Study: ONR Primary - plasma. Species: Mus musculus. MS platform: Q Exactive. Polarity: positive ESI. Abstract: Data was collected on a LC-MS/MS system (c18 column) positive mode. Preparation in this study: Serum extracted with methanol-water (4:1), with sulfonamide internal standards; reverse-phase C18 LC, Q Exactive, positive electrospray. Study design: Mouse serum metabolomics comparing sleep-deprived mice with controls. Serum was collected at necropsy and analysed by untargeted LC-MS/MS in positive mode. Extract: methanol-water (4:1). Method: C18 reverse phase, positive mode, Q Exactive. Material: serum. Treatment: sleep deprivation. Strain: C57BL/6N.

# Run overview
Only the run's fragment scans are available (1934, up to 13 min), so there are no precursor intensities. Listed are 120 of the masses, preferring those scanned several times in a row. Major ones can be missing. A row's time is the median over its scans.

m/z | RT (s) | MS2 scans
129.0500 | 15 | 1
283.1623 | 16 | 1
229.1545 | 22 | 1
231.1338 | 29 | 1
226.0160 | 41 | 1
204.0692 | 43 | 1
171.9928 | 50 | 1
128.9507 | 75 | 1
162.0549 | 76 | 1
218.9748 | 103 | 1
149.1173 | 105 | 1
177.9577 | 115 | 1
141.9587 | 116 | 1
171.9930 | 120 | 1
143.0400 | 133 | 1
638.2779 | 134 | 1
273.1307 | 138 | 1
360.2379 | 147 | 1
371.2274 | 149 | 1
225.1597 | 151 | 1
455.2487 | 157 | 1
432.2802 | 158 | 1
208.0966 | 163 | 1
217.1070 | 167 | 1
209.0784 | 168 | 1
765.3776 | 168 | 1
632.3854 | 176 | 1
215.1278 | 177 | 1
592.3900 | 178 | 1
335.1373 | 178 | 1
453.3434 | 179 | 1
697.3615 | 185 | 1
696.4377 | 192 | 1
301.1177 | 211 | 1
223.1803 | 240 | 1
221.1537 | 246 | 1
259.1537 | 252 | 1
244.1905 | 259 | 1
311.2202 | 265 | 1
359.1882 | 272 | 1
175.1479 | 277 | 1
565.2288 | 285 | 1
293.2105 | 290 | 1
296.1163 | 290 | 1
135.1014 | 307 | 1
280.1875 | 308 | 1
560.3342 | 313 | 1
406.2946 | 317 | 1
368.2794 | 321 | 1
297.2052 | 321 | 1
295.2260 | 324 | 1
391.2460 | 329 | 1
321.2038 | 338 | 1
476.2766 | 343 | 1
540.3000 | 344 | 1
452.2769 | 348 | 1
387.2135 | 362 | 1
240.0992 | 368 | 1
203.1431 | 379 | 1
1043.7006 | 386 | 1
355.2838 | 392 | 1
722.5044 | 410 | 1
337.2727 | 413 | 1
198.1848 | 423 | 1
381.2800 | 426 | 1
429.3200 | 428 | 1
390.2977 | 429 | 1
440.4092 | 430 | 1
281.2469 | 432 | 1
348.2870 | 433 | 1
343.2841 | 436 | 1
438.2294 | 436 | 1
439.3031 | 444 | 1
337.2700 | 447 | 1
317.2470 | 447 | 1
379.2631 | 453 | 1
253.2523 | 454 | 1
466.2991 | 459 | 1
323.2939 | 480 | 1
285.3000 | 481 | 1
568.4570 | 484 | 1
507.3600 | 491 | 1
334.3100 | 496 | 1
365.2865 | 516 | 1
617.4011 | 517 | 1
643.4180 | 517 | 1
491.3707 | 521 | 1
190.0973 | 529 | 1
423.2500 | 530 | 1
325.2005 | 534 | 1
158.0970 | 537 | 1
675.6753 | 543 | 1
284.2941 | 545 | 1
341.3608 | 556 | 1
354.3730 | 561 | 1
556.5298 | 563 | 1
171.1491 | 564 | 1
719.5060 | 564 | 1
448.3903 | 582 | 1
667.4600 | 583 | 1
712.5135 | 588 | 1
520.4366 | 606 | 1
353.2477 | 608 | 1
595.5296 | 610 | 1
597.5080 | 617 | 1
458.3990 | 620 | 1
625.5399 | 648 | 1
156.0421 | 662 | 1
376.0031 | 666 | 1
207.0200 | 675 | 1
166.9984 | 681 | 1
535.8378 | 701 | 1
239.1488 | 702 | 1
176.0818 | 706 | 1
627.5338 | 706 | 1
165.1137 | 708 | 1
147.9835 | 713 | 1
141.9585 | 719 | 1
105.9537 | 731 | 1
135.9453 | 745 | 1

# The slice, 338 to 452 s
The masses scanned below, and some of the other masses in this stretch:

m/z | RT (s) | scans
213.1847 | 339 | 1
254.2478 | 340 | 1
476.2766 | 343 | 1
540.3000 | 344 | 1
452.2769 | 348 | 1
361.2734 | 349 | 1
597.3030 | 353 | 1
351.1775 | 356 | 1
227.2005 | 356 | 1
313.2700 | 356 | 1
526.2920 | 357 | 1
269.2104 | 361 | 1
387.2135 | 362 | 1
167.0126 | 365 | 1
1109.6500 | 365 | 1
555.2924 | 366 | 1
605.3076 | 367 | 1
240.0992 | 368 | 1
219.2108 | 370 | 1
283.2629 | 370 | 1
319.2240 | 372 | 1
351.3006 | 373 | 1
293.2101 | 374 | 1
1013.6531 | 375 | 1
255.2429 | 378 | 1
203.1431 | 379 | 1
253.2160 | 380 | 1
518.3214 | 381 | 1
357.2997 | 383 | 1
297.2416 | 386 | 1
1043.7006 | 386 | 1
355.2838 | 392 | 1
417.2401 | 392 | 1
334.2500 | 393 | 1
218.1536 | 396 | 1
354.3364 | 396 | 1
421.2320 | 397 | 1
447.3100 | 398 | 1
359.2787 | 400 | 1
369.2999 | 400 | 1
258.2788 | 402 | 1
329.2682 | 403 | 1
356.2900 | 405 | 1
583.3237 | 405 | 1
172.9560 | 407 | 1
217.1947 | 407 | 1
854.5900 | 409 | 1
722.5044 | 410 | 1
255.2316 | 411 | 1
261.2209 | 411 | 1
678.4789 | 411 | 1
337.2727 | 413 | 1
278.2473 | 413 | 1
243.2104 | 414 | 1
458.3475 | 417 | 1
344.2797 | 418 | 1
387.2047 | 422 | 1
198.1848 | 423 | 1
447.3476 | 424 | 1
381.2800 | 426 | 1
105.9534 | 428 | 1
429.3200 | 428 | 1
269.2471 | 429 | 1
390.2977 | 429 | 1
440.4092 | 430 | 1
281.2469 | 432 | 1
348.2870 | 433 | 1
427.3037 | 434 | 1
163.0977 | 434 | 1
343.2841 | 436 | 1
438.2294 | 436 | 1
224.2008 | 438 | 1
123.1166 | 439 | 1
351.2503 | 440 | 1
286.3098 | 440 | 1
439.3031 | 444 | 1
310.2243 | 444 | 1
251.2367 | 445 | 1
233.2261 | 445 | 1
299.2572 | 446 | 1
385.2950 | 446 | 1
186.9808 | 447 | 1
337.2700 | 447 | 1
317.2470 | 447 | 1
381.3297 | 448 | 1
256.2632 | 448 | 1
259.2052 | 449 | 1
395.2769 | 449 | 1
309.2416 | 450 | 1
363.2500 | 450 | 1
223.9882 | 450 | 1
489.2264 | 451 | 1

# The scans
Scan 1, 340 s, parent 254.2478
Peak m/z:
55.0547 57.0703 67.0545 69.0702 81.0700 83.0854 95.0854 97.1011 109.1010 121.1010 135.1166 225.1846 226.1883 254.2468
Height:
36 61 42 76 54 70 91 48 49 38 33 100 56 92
Ion formula C16H32NO+; adduct and structure open.
Assigned peaks:
  55.0547: C4H7+
  57.0703: C4H9+
  67.0545: C5H7+
  69.0702: C5H9+
  81.0700: C6H9+
  83.0854: C6H11+
  95.0854: C7H11+
  97.1011: C7H13+
  109.1010: C8H13+
  121.1010: C9H13+
  135.1166: C10H15+
  254.2468: C16H32NO+ precursor

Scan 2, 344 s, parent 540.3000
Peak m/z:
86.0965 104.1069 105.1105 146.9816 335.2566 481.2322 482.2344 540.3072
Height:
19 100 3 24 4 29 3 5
By mass alone: 104.1069 C5H14NO+, 86.0965 C5H12N+. Often a marker: 104.1069 (choline), 86.0965 (leucine or isoleucine immonium); isomers are possible. Formula: undetermined. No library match.

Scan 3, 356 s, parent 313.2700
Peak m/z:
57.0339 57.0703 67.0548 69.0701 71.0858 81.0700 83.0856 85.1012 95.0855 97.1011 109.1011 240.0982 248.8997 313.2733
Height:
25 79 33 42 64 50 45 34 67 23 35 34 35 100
By mass alone: 109.1011 C8H13+, 97.1011 C7H13+, 95.0855 C7H11+, 85.1012 C6H13+, 83.0856 C6H11+, 81.0700 C6H9+, 71.0858 C5H11+, 69.0701 C5H9+, 67.0548 C5H7+, 57.0703 C4H9+, 57.0339 C3H5O+. Formula: undetermined. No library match.

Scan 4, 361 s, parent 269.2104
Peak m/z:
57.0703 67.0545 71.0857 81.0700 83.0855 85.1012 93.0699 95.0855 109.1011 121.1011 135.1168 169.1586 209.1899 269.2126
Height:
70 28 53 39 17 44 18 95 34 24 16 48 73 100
Level 3: related to the [M+H-H2O]+ ion of 8-hydroxy-8-(3-octyloxiran-2-yl)octanoic acid, CCCCCCCCC1OC1C(O)CCCCCCC(=O)O, with -C2H4 (-28.0313 Da). Ion formula C16H29O3+. The formula is firmer than the structure.
Assigned peaks:
  57.0703: C4H9+
  67.0545: C5H7+
  71.0857: C5H11+
  81.0700: C6H9+
  83.0855: C6H11+
  85.1012: C6H13+
  93.0699: C7H9+
  95.0855: C7H11+
  109.1011: C8H13+
  121.1011: C9H13+
  135.1168: C10H15+
  269.2126: C16H29O3+ precursor

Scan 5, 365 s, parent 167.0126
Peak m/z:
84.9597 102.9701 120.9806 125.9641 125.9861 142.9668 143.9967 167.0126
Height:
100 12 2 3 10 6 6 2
Reads as inorganic or metal-containing ion.

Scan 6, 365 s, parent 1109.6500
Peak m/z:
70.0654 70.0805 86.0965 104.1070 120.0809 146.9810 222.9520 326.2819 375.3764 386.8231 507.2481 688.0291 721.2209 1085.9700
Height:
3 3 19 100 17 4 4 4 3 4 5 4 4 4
Ion formula probably C56H100N2NaO14P2+. This scan alone may not settle the call.
Assigned peaks:
  86.0965: C5H12N+
  104.1070: C5H14NO+
  120.0809: C8H10N+

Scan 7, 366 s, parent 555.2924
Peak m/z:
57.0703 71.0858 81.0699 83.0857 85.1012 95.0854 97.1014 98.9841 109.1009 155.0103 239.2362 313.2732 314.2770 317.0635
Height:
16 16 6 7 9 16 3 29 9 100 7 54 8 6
Probably LPI 16:0, C25H49O12P, as [M+H-H2O]+.
Assigned peaks:
  57.0703: C4H9+
  71.0858: C5H11+
  81.0699: C6H9+
  83.0857: C6H11+
  85.1012: C6H13+
  95.0854: C7H11+
  98.9841: H4O4P+
  109.1009: C8H13+
  155.0103: C3H8O5P+
  239.2362: C16H31O+
  313.2732: C19H37O3+
  317.0635: C9H18O10P+

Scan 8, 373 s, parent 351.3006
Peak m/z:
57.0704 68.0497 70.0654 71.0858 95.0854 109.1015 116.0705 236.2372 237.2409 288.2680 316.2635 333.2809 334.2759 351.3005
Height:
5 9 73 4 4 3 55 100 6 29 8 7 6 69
C21H39N2O2+ fits the precursor's mass; [M+H]+ of C21H38N2O2. Structure not assigned.
Assigned peaks:
  57.0704: C4H9+
  68.0497: C4H6N+
  70.0654: C4H8N+
  71.0858: C5H11+
  116.0705: C5H10NO2+
  236.2372: C16H30N+
  288.2680: C20H34N+ (CH5NO2 lost)
  316.2635: C21H34NO+ (H2O + NH3 lost)
  351.3005: C21H39N2O2+ precursor

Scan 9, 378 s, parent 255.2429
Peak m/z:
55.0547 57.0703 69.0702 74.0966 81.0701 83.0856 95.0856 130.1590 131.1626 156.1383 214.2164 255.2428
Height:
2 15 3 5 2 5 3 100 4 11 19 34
C15H31N2O+; most likely C15H30N2O as [M+H]+. No structure assigned.
Assigned peaks:
  57.0703: C4H9+
  74.0966: C4H12N+
  83.0856: C6H11+
  130.1590: C8H20N+
  156.1383: C9H18NO+ (C6H13N lost)
  214.2164: C13H28NO+ (C2H3N lost)
  255.2428: C15H31N2O+ precursor

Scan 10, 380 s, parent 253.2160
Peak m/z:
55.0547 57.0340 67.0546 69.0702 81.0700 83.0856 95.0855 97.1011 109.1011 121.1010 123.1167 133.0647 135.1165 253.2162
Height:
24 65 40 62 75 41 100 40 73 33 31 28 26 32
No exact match. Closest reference: FA 18:1;O2 ([M+H-H2O]+ 297.2424), shifted by -44.0262 (-C2H4O). Ion formula C16H29O2+. The link is tentative.
Assigned peaks:
  55.0547: C4H7+
  57.0340: C3H5O+
  67.0546: C5H7+
  69.0702: C5H9+
  81.0700: C6H9+
  83.0856: C6H11+
  95.0855: C7H11+
  97.1011: C7H13+
  109.1011: C8H13+
  121.1010: C9H13+
  123.1167: C9H15+
  135.1165: C10H15+
  253.2162: C16H29O2+ precursor

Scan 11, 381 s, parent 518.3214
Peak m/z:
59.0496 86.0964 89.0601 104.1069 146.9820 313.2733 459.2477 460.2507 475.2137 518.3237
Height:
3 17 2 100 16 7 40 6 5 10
Lipid LPC 16:0 (C24H50NO7P, [M+Na]+), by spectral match. Class: lysophosphatidylcholine.
Assigned peaks:
  86.0964: C5H12N+
  104.1069: C5H14NO+
  146.9820: C2H5NaO4P+
  313.2733: C19H37O3+
  459.2477: C21H41NaO7P+ (C3H9N lost)
  518.3237: C24H50NNaO7P+ precursor

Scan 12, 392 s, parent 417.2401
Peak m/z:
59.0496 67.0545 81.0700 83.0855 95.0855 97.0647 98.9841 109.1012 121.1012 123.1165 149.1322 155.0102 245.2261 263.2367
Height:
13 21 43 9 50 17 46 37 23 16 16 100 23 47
Ion formula probably C21H38O6P+.
Assigned peaks:
  59.0496: C3H7O+
  67.0545: C5H7+
  81.0700: C6H9+
  83.0855: C6H11+
  95.0855: C7H11+
  97.0647: C6H9O+
  98.9841: H4O4P+
  109.1012: C8H13+
  121.1012: C9H13+
  123.1165: C9H15+
  149.1322: C11H17+
  155.0102: C3H8O5P+
  245.2261: C18H29+
  263.2367: C18H31O+
Structure candidates for C21H37O6P [M+H]+, most likely first:
  CPA(18:2(9Z,12Z)/0:0), CCCCCC=CCC=CCCCCCCCC(=O)OCC1COP(=O)(O)O1 (43%)
  not listed (57%)

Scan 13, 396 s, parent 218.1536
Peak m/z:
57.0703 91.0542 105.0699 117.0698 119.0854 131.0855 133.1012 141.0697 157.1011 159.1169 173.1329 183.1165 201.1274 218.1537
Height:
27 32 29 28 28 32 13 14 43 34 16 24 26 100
Ion formula C14H20NO+; adduct and structure open.
Assigned peaks:
  57.0703: C4H9+
  91.0542: C7H7+
  105.0699: C8H9+
  117.0698: C9H9+
  119.0854: C9H11+ (C5H9NO lost)
  131.0855: C10H11+ (C4H9NO lost)
  133.1012: C10H13+ (C4H7NO lost)
  141.0697: C11H9+
  157.1011: C12H13+ (C2H7NO lost)
  159.1169: C12H15+ (C2H5NO lost)
  173.1329: C13H17+ (CH3NO lost)
  183.1165: C14H15+ (H2O + NH3 lost)
  201.1274: C14H17O+ (NH3 lost)
  218.1537: C14H20NO+ precursor

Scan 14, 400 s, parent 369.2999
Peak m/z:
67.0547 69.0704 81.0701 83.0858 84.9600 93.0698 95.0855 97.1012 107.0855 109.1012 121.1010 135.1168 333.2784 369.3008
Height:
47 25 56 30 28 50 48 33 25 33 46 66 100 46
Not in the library, but it fragments like FA 20:3;O2 offset by +30.0470 = +C2H6. Formula C22H40O4, [M+H]+. The formula is firmer than the structure.
Assigned peaks:
  67.0547: C5H7+
  69.0704: C5H9+
  81.0701: C6H9+
  83.0858: C6H11+
  93.0698: C7H9+
  95.0855: C7H11+
  97.1012: C7H13+
  107.0855: C8H11+
  109.1012: C8H13+
  121.1010: C9H13+
  135.1168: C10H15+
  333.2784: C22H37O2+ (2 H2O lost)
  369.3008: C22H41O4+ precursor

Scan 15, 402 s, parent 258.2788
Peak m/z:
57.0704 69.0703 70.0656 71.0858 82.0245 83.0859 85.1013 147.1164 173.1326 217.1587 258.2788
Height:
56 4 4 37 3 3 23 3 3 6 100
Ion formula C16H36NO+; adduct and structure open.
Assigned peaks:
  57.0704: C4H9+
  69.0703: C5H9+
  70.0656: C4H8N+
  71.0858: C5H11+
  83.0859: C6H11+
  85.1013: C6H13+
  258.2788: C16H36NO+ precursor

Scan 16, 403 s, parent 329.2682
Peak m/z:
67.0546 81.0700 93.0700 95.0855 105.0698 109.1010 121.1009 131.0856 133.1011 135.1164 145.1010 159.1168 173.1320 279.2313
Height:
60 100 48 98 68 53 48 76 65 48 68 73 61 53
Ion formula C19H37O4+; adduct and structure open.
Assigned peaks:
  67.0546: C5H7+
  81.0700: C6H9+
  93.0700: C7H9+
  95.0855: C7H11+
  105.0698: C8H9+
  109.1010: C8H13+
  121.1009: C9H13+
  131.0856: C10H11+
  133.1011: C10H13+
  135.1164: C10H15+
  145.1010: C11H13+
  159.1168: C12H15+
  173.1320: C13H17+
  279.2313: C18H31O2+

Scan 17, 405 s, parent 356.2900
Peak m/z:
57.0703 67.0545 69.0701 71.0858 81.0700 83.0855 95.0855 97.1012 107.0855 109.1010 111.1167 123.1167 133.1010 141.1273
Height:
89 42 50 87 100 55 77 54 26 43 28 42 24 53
Formula candidates: C19H38N3O3+, score 0.57. If right, neutral C19H37N3O3, [M+H]+. Under C19H38N3O3+: peaks explained: 141.1273 C9H17O+, 133.1010 C10H13+, 123.1167 C9H15+, 111.1167 C8H15+, 109.1010 C8H13+, 107.0855 C8H11+, 97.1012 C7H13+, 95.0855 C7H11+, 83.0855 C6H11+, 81.0700 C6H9+, 71.0858 C5H11+, 69.0701 C5H9+, 67.0545 C5H7+, 57.0703 C4H9+. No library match.

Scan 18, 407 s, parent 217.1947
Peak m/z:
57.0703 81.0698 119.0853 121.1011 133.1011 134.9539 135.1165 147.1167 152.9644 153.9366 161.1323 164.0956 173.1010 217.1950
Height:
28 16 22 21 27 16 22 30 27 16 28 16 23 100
Ion formula C16H25+; adduct and structure open.
Assigned peaks:
  57.0703: C4H9+
  81.0698: C6H9+
  119.0853: C9H11+ (C7H14 lost)
  121.1011: C9H13+ (C7H12 lost)
  133.1011: C10H13+ (C6H12 lost)
  135.1165: C10H15+ (C6H10 lost)
  147.1167: C11H15+ (C5H10 lost)
  161.1323: C12H17+ (C4H8 lost)
  217.1950: C16H25+ precursor

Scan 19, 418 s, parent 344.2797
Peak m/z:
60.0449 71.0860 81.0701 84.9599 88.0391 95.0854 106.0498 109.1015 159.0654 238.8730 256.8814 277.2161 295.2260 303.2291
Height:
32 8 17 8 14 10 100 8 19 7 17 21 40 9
C19H37NO4, [M+H]+: Ser-C16:0 or an isomer (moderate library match). CCCCCCCCCCCCCCCC(=O)NC(CO)C(=O)O Chain, branch and double-bond positions are not determined.
Assigned peaks:
  60.0449: C2H6NO+
  71.0860: C5H11+
  81.0701: C6H9+
  88.0391: C3H6NO2+
  95.0854: C7H11+
  106.0498: C3H8NO3+
  109.1015: C8H13+

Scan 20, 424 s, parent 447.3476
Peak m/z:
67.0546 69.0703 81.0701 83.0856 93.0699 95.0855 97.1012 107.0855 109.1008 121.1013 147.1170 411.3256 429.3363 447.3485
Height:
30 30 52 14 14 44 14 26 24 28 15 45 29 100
Ion formula C28H47O4+; adduct and structure open.
Assigned peaks:
  67.0546: C5H7+
  69.0703: C5H9+
  81.0701: C6H9+
  83.0856: C6H11+
  93.0699: C7H9+
  95.0855: C7H11+
  97.1012: C7H13+
  107.0855: C8H11+
  109.1008: C8H13+
  121.1013: C9H13+
  147.1170: C11H15+
  411.3256: C28H43O2+ (2 H2O lost)
  429.3363: C28H45O3+ (H2O lost)
  447.3485: C28H47O4+ precursor

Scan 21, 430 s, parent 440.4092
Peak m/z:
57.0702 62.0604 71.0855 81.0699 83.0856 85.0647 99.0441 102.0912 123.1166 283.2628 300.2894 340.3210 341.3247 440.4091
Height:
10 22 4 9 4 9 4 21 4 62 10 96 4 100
C27H54NO3+; most likely C27H53NO3 as [M+H]+. No structure assigned. Class: Fatty Acyls.
Assigned peaks:
  57.0702: C4H9+
  62.0604: C2H8NO+
  81.0699: C6H9+
  83.0856: C6H11+
  85.0647: C5H9O+
  99.0441: C5H7O2+
  102.0912: C5H12NO+
  283.2628: C18H35O2+
  300.2894: C18H38NO2+
  340.3210: C21H42NO2+
  440.4091: C27H54NO3+ precursor
Structure candidates for C27H53NO3 [M+H]+, most likely first:
  CCCCCCCCCCCCCCCC(=O)OCCN1C(C)(C)CC(O)CC1(C)C (in silico) (20%)
  not listed (80%)

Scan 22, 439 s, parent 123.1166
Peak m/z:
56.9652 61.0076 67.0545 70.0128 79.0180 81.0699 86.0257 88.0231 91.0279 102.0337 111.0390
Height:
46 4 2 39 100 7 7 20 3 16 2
Ion formula probably C9H15+. Some main peaks are unassigned, so the spectrum may be mixed.

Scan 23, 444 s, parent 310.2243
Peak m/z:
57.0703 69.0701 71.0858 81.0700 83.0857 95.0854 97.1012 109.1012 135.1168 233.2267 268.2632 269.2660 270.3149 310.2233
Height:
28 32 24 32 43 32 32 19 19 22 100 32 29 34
By mass alone: 135.1168 C10H15+, 109.1012 C8H13+, 97.1012 C7H13+, 95.0854 C7H11+, 83.0857 C6H11+, 81.0700 C6H9+, 71.0858 C5H11+, 69.0701 C5H9+, 57.0703 C4H9+. Formula: undetermined. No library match.

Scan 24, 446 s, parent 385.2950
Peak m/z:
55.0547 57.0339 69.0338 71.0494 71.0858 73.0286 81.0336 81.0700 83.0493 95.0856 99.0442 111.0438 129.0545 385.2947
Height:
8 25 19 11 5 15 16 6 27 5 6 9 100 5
Tentatively Span 40, CCCCCCCCCCCCCCCC(=O)OCC(O)C1OCC(O)C1O or a related isomer (C22H42O6, [M+H-H2O]+). Class: Fatty Acyls.
Assigned peaks:
  55.0547: C4H7+
  57.0339: C3H5O+
  69.0338: C4H5O+
  71.0494: C4H7O+
  71.0858: C5H11+
  73.0286: C3H5O2+
  81.0336: C5H5O+
  81.0700: C6H9+
  83.0493: C5H7O+
  95.0856: C7H11+
  99.0442: C5H7O2+
  111.0438: C6H7O2+
  129.0545: C6H9O3+
  385.2947: C22H41O5+ precursor

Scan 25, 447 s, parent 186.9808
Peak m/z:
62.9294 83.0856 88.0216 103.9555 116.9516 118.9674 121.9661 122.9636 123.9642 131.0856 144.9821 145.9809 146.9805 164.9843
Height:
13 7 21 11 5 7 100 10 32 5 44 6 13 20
Reads as inorganic or metal-containing ion.

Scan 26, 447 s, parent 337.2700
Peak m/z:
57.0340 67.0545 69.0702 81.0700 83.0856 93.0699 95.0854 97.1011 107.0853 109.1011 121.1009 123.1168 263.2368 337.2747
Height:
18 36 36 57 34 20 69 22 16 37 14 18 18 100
By mass alone: 123.1168 C9H15+, 121.1009 C9H13+, 109.1011 C8H13+, 107.0853 C8H11+, 97.1011 C7H13+, 95.0854 C7H11+, 93.0699 C7H9+, 83.0856 C6H11+, 81.0700 C6H9+, 69.0702 C5H9+, 67.0545 C5H7+, 57.0340 C3H5O+. Formula: undetermined. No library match.

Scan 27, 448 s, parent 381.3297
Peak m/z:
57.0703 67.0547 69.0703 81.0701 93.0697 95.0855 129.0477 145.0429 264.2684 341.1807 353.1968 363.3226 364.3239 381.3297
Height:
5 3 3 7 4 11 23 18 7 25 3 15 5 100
By mass alone: 95.0855 C7H11+, 93.0697 C7H9+, 81.0701 C6H9+, 69.0703 C5H9+, 67.0547 C5H7+, 57.0703 C4H9+. Formula: undetermined. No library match.

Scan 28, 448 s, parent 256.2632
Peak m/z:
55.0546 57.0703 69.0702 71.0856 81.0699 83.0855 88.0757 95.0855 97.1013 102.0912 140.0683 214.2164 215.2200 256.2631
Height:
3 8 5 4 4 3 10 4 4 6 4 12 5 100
Tentatively amylamine-C11:0, CCCCCCCCCCC(=O)NCCCCC or a related isomer (C16H33NO, [M+H]+). Class: Fatty Acyls.
Assigned peaks:
  55.0546: C4H7+
  57.0703: C4H9+
  69.0702: C5H9+
  71.0856: C5H11+
  81.0699: C6H9+
  83.0855: C6H11+
  88.0757: C4H10NO+
  95.0855: C7H11+
  97.1013: C7H13+
  102.0912: C5H12NO+
  214.2164: C13H28NO+ (C3H6 lost)
  256.2631: C16H34NO+ precursor

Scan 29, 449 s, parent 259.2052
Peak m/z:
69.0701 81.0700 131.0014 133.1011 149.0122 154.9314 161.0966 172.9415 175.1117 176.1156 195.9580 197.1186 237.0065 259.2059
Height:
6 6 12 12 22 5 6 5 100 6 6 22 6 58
[M+H]+ of C18H26O, probably Tonalide, CC(=O)c1cc2c(cc1C)C(C)(C)C(C)CC2(C)C. Class: Tetralins.
Assigned peaks:
  69.0701: C5H9+
  81.0700: C6H9+
  133.1011: C10H13+
  161.0966: C11H13O+ (C7H14 lost)
  175.1117: C12H15O+ (C6H12 lost)
  259.2059: C18H27O+ precursor
Structure candidates for C18H26O [M+H]+, most likely first:
  Tonalide, CC(=O)c1cc2c(cc1C)C(C)(C)C(C)CC2(C)C (73%)
  traseolide, CC(=O)c1cc2c(cc1C)C(C)(C)C(C)C2C(C)C (7%)
  not listed (20%)

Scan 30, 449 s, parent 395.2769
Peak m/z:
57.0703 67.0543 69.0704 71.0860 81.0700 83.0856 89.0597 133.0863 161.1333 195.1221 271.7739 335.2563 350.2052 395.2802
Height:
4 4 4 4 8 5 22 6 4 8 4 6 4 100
Ion formula probably C23H39O5+.
Assigned peaks:
  57.0703: C4H9+
  67.0543: C5H7+
  69.0704: C5H9+
  71.0860: C5H11+
  81.0700: C6H9+
  83.0856: C6H11+
  161.1333: C12H17+
  195.1221: C8H19O5+
  395.2802: C23H39O5+ precursor

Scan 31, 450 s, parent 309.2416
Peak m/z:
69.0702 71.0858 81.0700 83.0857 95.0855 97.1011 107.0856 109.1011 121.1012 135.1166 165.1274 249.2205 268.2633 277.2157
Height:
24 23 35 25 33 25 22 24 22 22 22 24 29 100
Probably FA 18:3;O methyl ester, C19H32O3, as [M+H]+.
Assigned peaks:
  69.0702: C5H9+
  71.0858: C5H11+
  81.0700: C6H9+
  83.0857: C6H11+
  95.0855: C7H11+
  97.1011: C7H13+
  107.0856: C8H11+
  109.1011: C8H13+
  121.1012: C9H13+
  135.1166: C10H15+
  165.1274: C11H17O+
  249.2205: C17H29O+ (C2H4O2 lost)
  277.2157: C18H29O2+ (CH4O lost)

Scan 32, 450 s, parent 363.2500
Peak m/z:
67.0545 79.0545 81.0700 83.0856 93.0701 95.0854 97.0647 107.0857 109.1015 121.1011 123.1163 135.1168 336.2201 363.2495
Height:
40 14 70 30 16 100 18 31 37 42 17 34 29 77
Ion formula probably C20H36NaO4+. Another ion of the same compound would help confirm this.
Assigned peaks:
  67.0545: C5H7+
  79.0545: C6H7+
  81.0700: C6H9+
  83.0856: C6H11+
  93.0701: C7H9+
  95.0854: C7H11+
  97.0647: C6H9O+
  107.0857: C8H11+
  109.1015: C8H13+
  121.1011: C9H13+
  123.1163: C9H15+
  135.1168: C10H15+
  363.2495: C20H36NaO4+ precursor

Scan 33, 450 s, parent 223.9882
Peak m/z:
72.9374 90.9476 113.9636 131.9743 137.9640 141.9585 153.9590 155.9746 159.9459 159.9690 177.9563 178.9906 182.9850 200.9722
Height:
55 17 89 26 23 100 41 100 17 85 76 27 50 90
Reads as inorganic or metal-containing ion.

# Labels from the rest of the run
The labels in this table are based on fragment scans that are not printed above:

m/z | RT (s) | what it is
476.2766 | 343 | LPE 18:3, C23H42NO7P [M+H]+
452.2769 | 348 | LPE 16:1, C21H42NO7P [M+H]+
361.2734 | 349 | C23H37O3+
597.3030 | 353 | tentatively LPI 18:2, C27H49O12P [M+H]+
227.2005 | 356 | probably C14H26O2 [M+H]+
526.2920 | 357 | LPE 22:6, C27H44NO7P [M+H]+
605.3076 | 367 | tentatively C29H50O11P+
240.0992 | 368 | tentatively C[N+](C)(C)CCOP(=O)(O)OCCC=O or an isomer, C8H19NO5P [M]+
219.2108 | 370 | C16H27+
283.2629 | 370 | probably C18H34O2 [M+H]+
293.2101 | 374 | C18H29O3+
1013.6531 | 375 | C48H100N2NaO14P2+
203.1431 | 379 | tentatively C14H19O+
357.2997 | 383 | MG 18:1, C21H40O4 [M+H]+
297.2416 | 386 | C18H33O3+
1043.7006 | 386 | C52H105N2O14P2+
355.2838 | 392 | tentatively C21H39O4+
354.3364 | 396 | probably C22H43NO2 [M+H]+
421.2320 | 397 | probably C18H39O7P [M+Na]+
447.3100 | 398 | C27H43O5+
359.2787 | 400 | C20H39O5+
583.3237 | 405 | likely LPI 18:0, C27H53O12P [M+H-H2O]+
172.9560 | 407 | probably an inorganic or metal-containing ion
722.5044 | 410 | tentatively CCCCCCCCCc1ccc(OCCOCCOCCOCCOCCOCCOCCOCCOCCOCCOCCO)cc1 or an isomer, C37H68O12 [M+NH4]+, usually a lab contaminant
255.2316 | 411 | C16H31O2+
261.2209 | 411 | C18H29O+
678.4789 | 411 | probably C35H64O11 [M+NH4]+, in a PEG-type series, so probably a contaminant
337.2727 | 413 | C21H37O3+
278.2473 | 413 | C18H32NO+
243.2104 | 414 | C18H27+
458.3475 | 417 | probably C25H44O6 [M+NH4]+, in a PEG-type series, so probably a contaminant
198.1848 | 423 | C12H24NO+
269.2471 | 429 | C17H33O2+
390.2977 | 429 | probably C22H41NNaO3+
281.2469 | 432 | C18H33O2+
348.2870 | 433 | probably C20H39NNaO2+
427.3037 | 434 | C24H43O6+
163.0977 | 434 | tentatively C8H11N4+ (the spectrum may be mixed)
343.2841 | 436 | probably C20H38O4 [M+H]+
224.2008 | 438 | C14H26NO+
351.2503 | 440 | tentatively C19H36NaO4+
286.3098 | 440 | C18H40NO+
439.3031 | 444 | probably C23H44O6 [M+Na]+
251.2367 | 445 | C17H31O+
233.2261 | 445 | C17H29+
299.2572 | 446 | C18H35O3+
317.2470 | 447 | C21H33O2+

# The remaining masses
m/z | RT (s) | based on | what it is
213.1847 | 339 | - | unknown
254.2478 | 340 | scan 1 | C16H32NO+
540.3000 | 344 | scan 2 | unknown
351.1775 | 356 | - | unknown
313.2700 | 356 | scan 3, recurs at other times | unknown (perhaps background, or a peak's tail)
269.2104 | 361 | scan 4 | C16H29O3+
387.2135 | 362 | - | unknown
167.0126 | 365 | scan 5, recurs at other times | probably an inorganic or metal-containing ion (perhaps background, or a peak's tail)
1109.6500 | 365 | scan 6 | tentatively C56H100N2NaO14P2+
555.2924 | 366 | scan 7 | likely LPI 16:0, C25H49O12P [M+H-H2O]+
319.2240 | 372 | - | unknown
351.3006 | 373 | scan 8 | probably C21H38N2O2 [M+H]+
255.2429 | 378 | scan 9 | probably C15H30N2O [M+H]+
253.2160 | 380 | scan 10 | C16H29O2+
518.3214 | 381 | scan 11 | putatively LPC 16:0, C24H50NO7P [M+Na]+
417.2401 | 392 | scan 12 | tentatively C21H38O6P+
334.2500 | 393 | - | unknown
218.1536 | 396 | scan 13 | C14H20NO+
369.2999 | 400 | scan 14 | probably C22H40O4 [M+H]+
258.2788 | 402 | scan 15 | C16H36NO+
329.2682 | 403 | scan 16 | C19H37O4+
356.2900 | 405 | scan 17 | unknown
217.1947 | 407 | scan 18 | C16H25+
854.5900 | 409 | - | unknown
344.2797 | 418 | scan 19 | tentatively Ser-C16:0 or an isomer, C19H37NO4 [M+H]+
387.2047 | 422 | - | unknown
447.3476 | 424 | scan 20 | C28H47O4+
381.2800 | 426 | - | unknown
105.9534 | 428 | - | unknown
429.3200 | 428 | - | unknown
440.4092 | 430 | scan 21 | probably C27H53NO3 [M+H]+
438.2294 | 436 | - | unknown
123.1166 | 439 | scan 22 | tentatively C9H15+ (the spectrum may be mixed)
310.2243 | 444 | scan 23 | unknown
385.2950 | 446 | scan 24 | tentatively Span 40 or an isomer, C22H42O6 [M+H-H2O]+, usually a lab contaminant
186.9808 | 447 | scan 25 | probably an inorganic or metal-containing ion
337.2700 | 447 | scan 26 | unknown
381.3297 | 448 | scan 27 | unknown
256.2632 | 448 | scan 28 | tentatively amylamine-C11:0 or an isomer, C16H33NO [M+H]+
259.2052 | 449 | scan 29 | likely Tonalide, C18H26O [M+H]+
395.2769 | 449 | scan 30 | tentatively C23H39O5+
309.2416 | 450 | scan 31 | likely FA 18:3;O methyl ester, C19H32O3 [M+H]+
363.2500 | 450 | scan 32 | tentatively C20H36NaO4+
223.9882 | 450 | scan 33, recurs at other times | probably an inorganic or metal-containing ion (perhaps background, or a peak's tail)
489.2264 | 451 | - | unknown